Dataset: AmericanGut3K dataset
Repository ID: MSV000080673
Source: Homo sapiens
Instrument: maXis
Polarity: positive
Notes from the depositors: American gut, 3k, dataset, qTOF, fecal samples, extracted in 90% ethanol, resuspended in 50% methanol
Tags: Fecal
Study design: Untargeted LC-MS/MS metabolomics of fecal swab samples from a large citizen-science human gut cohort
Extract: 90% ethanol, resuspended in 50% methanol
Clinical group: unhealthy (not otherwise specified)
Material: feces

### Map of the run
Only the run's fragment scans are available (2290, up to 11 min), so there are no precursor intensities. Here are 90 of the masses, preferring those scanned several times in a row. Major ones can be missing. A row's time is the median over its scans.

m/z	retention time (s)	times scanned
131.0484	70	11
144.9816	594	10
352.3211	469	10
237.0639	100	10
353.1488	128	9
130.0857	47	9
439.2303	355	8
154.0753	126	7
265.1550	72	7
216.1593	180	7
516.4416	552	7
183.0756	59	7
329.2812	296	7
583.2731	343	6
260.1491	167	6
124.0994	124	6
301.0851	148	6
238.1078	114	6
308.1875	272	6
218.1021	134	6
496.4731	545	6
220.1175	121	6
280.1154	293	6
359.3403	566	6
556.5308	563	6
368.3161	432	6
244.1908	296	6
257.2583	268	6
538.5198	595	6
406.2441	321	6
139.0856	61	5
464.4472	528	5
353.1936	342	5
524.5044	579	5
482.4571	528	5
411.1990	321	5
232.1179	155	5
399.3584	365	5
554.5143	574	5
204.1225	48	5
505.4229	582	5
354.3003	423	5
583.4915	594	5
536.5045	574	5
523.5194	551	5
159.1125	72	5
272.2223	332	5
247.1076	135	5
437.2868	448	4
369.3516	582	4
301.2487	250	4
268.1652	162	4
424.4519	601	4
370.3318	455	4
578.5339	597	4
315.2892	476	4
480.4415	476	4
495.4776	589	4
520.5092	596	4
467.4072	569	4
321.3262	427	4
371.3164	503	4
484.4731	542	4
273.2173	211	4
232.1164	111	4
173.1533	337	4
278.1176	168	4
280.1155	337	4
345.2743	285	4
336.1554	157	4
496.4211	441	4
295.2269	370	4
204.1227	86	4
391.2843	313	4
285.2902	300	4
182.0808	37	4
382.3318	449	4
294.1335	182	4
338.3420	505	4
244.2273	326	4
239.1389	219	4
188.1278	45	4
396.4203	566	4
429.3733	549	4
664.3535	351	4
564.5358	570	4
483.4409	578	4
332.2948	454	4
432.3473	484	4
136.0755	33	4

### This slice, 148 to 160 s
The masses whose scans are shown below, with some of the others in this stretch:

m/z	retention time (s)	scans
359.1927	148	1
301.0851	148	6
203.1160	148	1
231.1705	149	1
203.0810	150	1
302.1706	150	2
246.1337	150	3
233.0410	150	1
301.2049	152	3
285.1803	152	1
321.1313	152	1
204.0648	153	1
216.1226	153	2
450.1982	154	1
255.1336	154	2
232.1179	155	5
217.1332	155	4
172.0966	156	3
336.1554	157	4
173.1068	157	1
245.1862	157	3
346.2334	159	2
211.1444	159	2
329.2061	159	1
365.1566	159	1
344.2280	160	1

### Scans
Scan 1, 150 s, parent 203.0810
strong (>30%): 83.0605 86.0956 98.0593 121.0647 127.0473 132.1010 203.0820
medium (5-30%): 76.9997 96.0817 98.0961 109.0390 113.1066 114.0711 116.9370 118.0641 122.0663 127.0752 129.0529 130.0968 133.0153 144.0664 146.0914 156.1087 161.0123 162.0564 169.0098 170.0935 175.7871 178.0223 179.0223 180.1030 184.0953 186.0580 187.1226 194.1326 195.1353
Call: Ranked ion formulas (unconfirmed): C11H11N2O2+, score 0.68. Under C11H11N2O2+: peaks explained: 121.0647 C8H9O+, 118.0641 C8H8N+, 109.0390 C5H5N2O+, 98.0593 C5H8NO+, 83.0605 C4H7N2+. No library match.

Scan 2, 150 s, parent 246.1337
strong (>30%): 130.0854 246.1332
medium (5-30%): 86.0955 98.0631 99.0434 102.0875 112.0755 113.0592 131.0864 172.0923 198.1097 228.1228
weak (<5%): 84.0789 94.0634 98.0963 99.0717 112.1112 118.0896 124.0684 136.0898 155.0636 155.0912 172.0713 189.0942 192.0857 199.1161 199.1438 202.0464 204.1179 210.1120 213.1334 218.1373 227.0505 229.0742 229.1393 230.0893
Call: The ion is C11H20NO5+. Confidence 0.94. Likely class: Carboxylic acids and derivatives.
Annotated peaks:
  86.0955 = C5H12N+
  99.0434 = C5H7O2+
  112.0755 = C6H10NO+
  112.1112 = C7H14N+
  113.0592 = C6H9O2+
  130.0854 = C6H12NO2+
  228.1228 = C11H18NO4+ (loss of H2O)
  246.1332 = C11H20NO5+ (precursor)

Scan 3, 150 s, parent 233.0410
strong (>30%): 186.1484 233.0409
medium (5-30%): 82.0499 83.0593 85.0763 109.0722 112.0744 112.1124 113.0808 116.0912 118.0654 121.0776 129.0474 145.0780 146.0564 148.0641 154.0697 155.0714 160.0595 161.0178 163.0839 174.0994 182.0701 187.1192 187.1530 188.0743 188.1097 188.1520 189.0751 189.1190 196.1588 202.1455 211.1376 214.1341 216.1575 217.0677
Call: No confident formula. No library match.

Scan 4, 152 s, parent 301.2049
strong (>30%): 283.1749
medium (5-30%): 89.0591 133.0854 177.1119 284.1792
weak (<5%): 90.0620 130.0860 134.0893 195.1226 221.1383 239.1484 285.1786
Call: Small ions: 89.0591 C4H9O2+. No confident formula. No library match.

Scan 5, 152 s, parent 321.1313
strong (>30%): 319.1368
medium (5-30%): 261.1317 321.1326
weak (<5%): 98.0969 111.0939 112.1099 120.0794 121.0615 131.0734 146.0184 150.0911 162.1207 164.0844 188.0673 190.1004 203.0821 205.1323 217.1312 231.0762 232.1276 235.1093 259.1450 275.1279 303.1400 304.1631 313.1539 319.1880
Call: Tentative composition C15H22NaO6+. Another ion of the same compound would help confirm this. Much of the strong signal is not assigned to this ion.

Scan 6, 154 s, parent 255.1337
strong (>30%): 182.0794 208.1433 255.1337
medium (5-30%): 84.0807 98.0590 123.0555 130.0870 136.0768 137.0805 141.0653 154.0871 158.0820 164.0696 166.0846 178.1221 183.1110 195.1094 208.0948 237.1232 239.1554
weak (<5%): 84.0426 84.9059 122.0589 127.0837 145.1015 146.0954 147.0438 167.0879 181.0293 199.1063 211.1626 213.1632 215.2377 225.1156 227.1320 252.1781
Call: Tentative composition C12H19N2O4+. This scan alone may not settle the call.

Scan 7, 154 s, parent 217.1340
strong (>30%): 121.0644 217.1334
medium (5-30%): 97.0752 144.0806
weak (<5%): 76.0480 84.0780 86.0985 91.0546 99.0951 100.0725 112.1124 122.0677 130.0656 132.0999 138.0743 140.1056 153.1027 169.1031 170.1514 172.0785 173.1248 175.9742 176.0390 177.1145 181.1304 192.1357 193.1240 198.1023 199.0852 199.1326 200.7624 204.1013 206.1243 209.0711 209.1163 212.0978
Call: Tentative composition C13H17N2O+. Confidence 0.53.
Annotated peaks:
  91.0546 = C7H7+
  97.0752 = C5H9N2+
  112.1124 = C7H14N+
  121.0644 = C8H9O+ (loss of C5H8N2)
  130.0656 = C9H8N+ (loss of C4H9NO)
  140.1056 = C8H14NO+ (loss of C5H3N)
  144.0806 = C10H10N+ (loss of C3H7NO)
  153.1027 = C8H13N2O+ (loss of C5H4)
  217.1334 = C13H17N2O+ (precursor)

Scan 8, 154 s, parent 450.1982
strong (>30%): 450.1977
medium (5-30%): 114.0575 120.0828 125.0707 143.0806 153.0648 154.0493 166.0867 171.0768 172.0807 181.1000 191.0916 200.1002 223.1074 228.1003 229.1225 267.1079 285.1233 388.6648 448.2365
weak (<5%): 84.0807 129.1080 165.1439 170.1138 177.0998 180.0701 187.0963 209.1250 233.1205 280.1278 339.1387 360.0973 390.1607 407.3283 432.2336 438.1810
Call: Tentative composition C20H28N5O7+. Confidence 0.55.
Annotated peaks:
  84.0807 = C5H10N+
  125.0707 = C6H9N2O+
  143.0806 = C6H11N2O2+
  153.0648 = C7H9N2O2+
  154.0493 = C7H8NO3+
  166.0867 = C9H12NO2+
  171.0768 = C7H11N2O3+
  181.1000 = C14H13+
  223.1074 = C11H15N2O3+
  228.1003 = C14H14NO2+
  229.1225 = C15H17O2+
  267.1079 = C11H15N4O4+
  280.1278 = C13H18N3O4+
  285.1233 = C16H17N2O3+
  450.1977 = C20H28N5O7+ (precursor)

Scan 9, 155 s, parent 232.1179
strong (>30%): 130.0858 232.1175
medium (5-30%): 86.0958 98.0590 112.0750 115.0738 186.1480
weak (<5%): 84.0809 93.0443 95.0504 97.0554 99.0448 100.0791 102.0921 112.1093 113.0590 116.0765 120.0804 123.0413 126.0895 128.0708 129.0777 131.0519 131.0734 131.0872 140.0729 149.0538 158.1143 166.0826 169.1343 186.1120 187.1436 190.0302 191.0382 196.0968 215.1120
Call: The ion is C10H18NO5+. Confidence 0.99. Likely class: Carboxylic acids and derivatives.
Annotated peaks:
  86.0958 = C5H12N+
  98.0590 = C5H8NO+
  112.0750 = C6H10NO+
  130.0858 = C6H12NO2+
  186.1120 = C9H16NO3+ (loss of CH2O2)
  232.1175 = C10H18NO5+ (precursor)

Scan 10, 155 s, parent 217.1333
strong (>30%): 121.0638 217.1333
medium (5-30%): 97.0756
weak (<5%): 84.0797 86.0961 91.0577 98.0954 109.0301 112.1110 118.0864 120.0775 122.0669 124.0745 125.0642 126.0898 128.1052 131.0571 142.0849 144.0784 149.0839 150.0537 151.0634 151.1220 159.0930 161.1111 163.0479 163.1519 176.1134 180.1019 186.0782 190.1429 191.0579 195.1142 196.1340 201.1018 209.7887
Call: Ion C13H17N2O+, likely [M+H]+ of C13H16N2O; structure open. Confidence 0.79.
Annotated peaks:
  84.0797 = C5H10N+
  86.0961 = C5H12N+
  97.0756 = C5H9N2+
  98.0954 = C6H12N+
  121.0638 = C8H9O+ (loss of C5H8N2)
  151.1220 = C9H15N2+ (loss of C4H2O)
  201.1018 = C12H13N2O+ (loss of CH4)
  217.1333 = C13H17N2O+ (precursor)

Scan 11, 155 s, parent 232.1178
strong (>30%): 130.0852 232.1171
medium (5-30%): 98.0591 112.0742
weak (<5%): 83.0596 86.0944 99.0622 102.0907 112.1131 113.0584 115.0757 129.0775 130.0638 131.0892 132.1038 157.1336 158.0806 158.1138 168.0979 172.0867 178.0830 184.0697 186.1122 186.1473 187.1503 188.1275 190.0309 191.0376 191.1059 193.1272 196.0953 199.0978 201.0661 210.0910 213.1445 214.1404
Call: The ion is C10H18NO5+. Confidence 0.99. Likely class: Carboxylic acids and derivatives.
Annotated peaks:
  98.0591 = C5H8NO+
  115.0757 = C6H11O2+
  130.0852 = C6H12NO2+
  186.1122 = C9H16NO3+ (loss of CH2O2)
  196.0953 = C10H14NO3+ (loss of 2 H2O)
  232.1171 = C10H18NO5+ (precursor)

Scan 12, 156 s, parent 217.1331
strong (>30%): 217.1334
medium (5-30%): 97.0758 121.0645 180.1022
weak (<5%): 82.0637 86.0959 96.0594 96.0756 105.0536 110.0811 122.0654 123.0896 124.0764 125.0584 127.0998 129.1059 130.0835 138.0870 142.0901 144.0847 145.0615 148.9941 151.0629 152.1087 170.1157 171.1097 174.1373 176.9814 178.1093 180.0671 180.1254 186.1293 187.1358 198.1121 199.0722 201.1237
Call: Ion C13H17N2O+, likely [M+H]+ of C13H16N2O; structure open. Confidence 0.75.
Annotated peaks:
  86.0959 = C5H12N+
  97.0758 = C5H9N2+
  121.0645 = C8H9O+ (loss of C5H8N2)
  217.1334 = C13H17N2O+ (precursor)

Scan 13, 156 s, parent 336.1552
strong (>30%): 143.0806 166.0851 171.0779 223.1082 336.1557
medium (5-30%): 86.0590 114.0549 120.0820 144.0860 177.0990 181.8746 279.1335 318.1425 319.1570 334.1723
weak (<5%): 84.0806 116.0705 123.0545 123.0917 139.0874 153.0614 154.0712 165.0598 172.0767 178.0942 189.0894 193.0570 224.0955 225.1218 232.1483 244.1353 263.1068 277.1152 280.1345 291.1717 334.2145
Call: Ion C16H22N3O5+, likely [M+H]+ of C16H21N3O5; structure open. Confidence 0.81.
Annotated peaks:
  84.0806 = C5H10N+
  86.0590 = C4H8NO+
  114.0549 = C5H8NO2+
  116.0705 = C5H10NO2+
  123.0545 = C6H7N2O+
  123.0917 = C7H11N2+
  143.0806 = C6H11N2O2+
  154.0712 = C4H12NO5+
  166.0851 = C9H12NO2+
  171.0779 = C10H9N3+•
  225.1218 = C11H17N2O3+
  279.1335 = C14H19N2O4+ (loss of C2H3NO)
  318.1425 = C16H20N3O4+ (loss of H2O)
  336.1557 = C16H22N3O5+ (precursor)

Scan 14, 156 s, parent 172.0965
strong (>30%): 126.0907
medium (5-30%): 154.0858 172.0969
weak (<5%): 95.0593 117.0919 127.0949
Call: The ion is C8H14NO3+. Confidence 1.00. Likely class: Carboxylic acids and derivatives.
Annotated peaks:
  126.0907 = C7H12NO+ (loss of CH2O2)
  154.0858 = C8H12NO2+ (loss of H2O)
  172.0969 = C8H14NO3+ (precursor)

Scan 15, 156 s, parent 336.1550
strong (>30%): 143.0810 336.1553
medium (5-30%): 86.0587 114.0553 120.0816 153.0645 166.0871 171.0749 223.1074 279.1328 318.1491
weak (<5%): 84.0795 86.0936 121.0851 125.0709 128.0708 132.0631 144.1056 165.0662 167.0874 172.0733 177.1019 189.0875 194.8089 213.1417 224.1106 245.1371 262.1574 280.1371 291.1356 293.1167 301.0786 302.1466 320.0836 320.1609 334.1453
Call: Ion C16H22N3O5+, likely [M+H]+ of C16H21N3O5; structure open. This scan alone may not settle the call. Confidence 0.75.
Annotated peaks:
  84.0795 = C5H10N+
  114.0553 = C5H8NO2+
  125.0709 = C6H9N2O+
  128.0708 = C6H10NO2+
  143.0810 = C6H11N2O2+
  153.0645 = C7H9N2O2+
  165.0662 = C8H9N2O2+
  171.0749 = C7H11N2O3+
  177.1019 = C10H13N2O+
  223.1074 = C11H15N2O3+
  279.1328 = C14H19N2O4+ (loss of C2H3NO)
  336.1553 = C16H22N3O5+ (precursor)

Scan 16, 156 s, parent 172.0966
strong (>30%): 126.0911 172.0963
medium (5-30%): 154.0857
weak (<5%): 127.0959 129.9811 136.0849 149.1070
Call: The ion is C8H14NO3+. Confidence 1.00. Likely class: Carboxylic acids and derivatives.
Annotated peaks:
  126.0911 = C7H12NO+ (loss of CH2O2)
  154.0857 = C8H12NO2+ (loss of H2O)
  172.0963 = C8H14NO3+ (precursor)

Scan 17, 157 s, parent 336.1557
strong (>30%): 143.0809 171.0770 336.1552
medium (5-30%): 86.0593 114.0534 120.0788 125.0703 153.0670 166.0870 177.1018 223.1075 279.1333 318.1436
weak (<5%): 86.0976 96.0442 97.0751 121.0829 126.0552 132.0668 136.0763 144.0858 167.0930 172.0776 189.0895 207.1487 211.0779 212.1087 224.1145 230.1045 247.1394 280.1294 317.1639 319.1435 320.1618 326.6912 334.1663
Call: Ion C16H22N3O5+, likely [M+H]+ of C16H21N3O5; structure open. This scan alone may not settle the call. Confidence 0.75.
Annotated peaks:
  86.0593 = C4H8NO+
  97.0751 = C5H9N2+
  125.0703 = C6H9N2O+
  126.0552 = C6H8NO2+
  143.0809 = C6H11N2O2+
  177.1018 = C10H13N2O+
  189.0895 = C12H13O2+
  223.1075 = C11H15N2O3+
  279.1333 = C14H19N2O4+ (loss of C2H3NO)
  318.1436 = C16H20N3O4+ (loss of H2O)
  336.1552 = C16H22N3O5+ (precursor)

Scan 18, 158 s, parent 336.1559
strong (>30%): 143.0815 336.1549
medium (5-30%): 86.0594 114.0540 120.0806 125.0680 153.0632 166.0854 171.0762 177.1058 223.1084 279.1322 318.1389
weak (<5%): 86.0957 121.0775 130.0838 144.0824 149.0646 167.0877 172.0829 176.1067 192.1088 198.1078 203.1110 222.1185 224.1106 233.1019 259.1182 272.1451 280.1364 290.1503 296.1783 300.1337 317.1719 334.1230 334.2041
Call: Ion C16H22N3O5+, likely [M+H]+ of C16H21N3O5; structure open. This scan alone may not settle the call. Confidence 0.75.
Annotated peaks:
  86.0594 = C4H8NO+
  86.0957 = C5H12N+
  114.0540 = C5H8NO2+
  120.0806 = C8H10N+
  143.0815 = C6H11N2O2+
  166.0854 = C9H12NO2+
  171.0762 = C7H11N2O3+
  176.1067 = C11H14NO+
  198.1078 = C5H16N3O5+
  279.1322 = C14H19N2O4+ (loss of C2H3NO)
  300.1337 = C16H18N3O3+ (loss of 2 H2O)
  336.1549 = C16H22N3O5+ (precursor)

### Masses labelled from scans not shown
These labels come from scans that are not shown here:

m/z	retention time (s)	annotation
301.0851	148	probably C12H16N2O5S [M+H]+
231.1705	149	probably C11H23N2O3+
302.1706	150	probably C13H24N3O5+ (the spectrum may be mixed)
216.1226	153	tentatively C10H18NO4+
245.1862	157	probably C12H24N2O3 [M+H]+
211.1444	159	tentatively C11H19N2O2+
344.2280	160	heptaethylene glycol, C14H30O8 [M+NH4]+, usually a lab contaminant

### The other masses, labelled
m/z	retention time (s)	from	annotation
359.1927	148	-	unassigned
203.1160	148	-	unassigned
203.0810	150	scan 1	unassigned
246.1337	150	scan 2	C11H20NO5+
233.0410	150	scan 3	unassigned
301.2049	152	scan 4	unassigned
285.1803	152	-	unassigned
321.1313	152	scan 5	tentatively C15H22NaO6+ (the spectrum may be mixed)
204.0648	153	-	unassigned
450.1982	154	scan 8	tentatively C20H28N5O7+
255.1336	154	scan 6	tentatively C12H19N2O4+
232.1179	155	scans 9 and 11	C10H18NO5+
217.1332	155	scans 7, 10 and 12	probably C13H16N2O [M+H]+
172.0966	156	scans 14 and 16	C8H14NO3+
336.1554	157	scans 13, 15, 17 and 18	probably C16H21N3O5 [M+H]+
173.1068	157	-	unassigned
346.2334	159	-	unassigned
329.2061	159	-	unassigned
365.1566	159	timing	probably [M+K]+ of the molecule that gives 344.2280 (heptaethylene glycol), usually a lab contaminant

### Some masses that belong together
- At 160 s, 2 masses probably come from one molecule, heptaethylene glycol (C14H30O8), usually a lab contaminant: 344.2280 [M+NH4]+ and 365.1566 [M+K]+.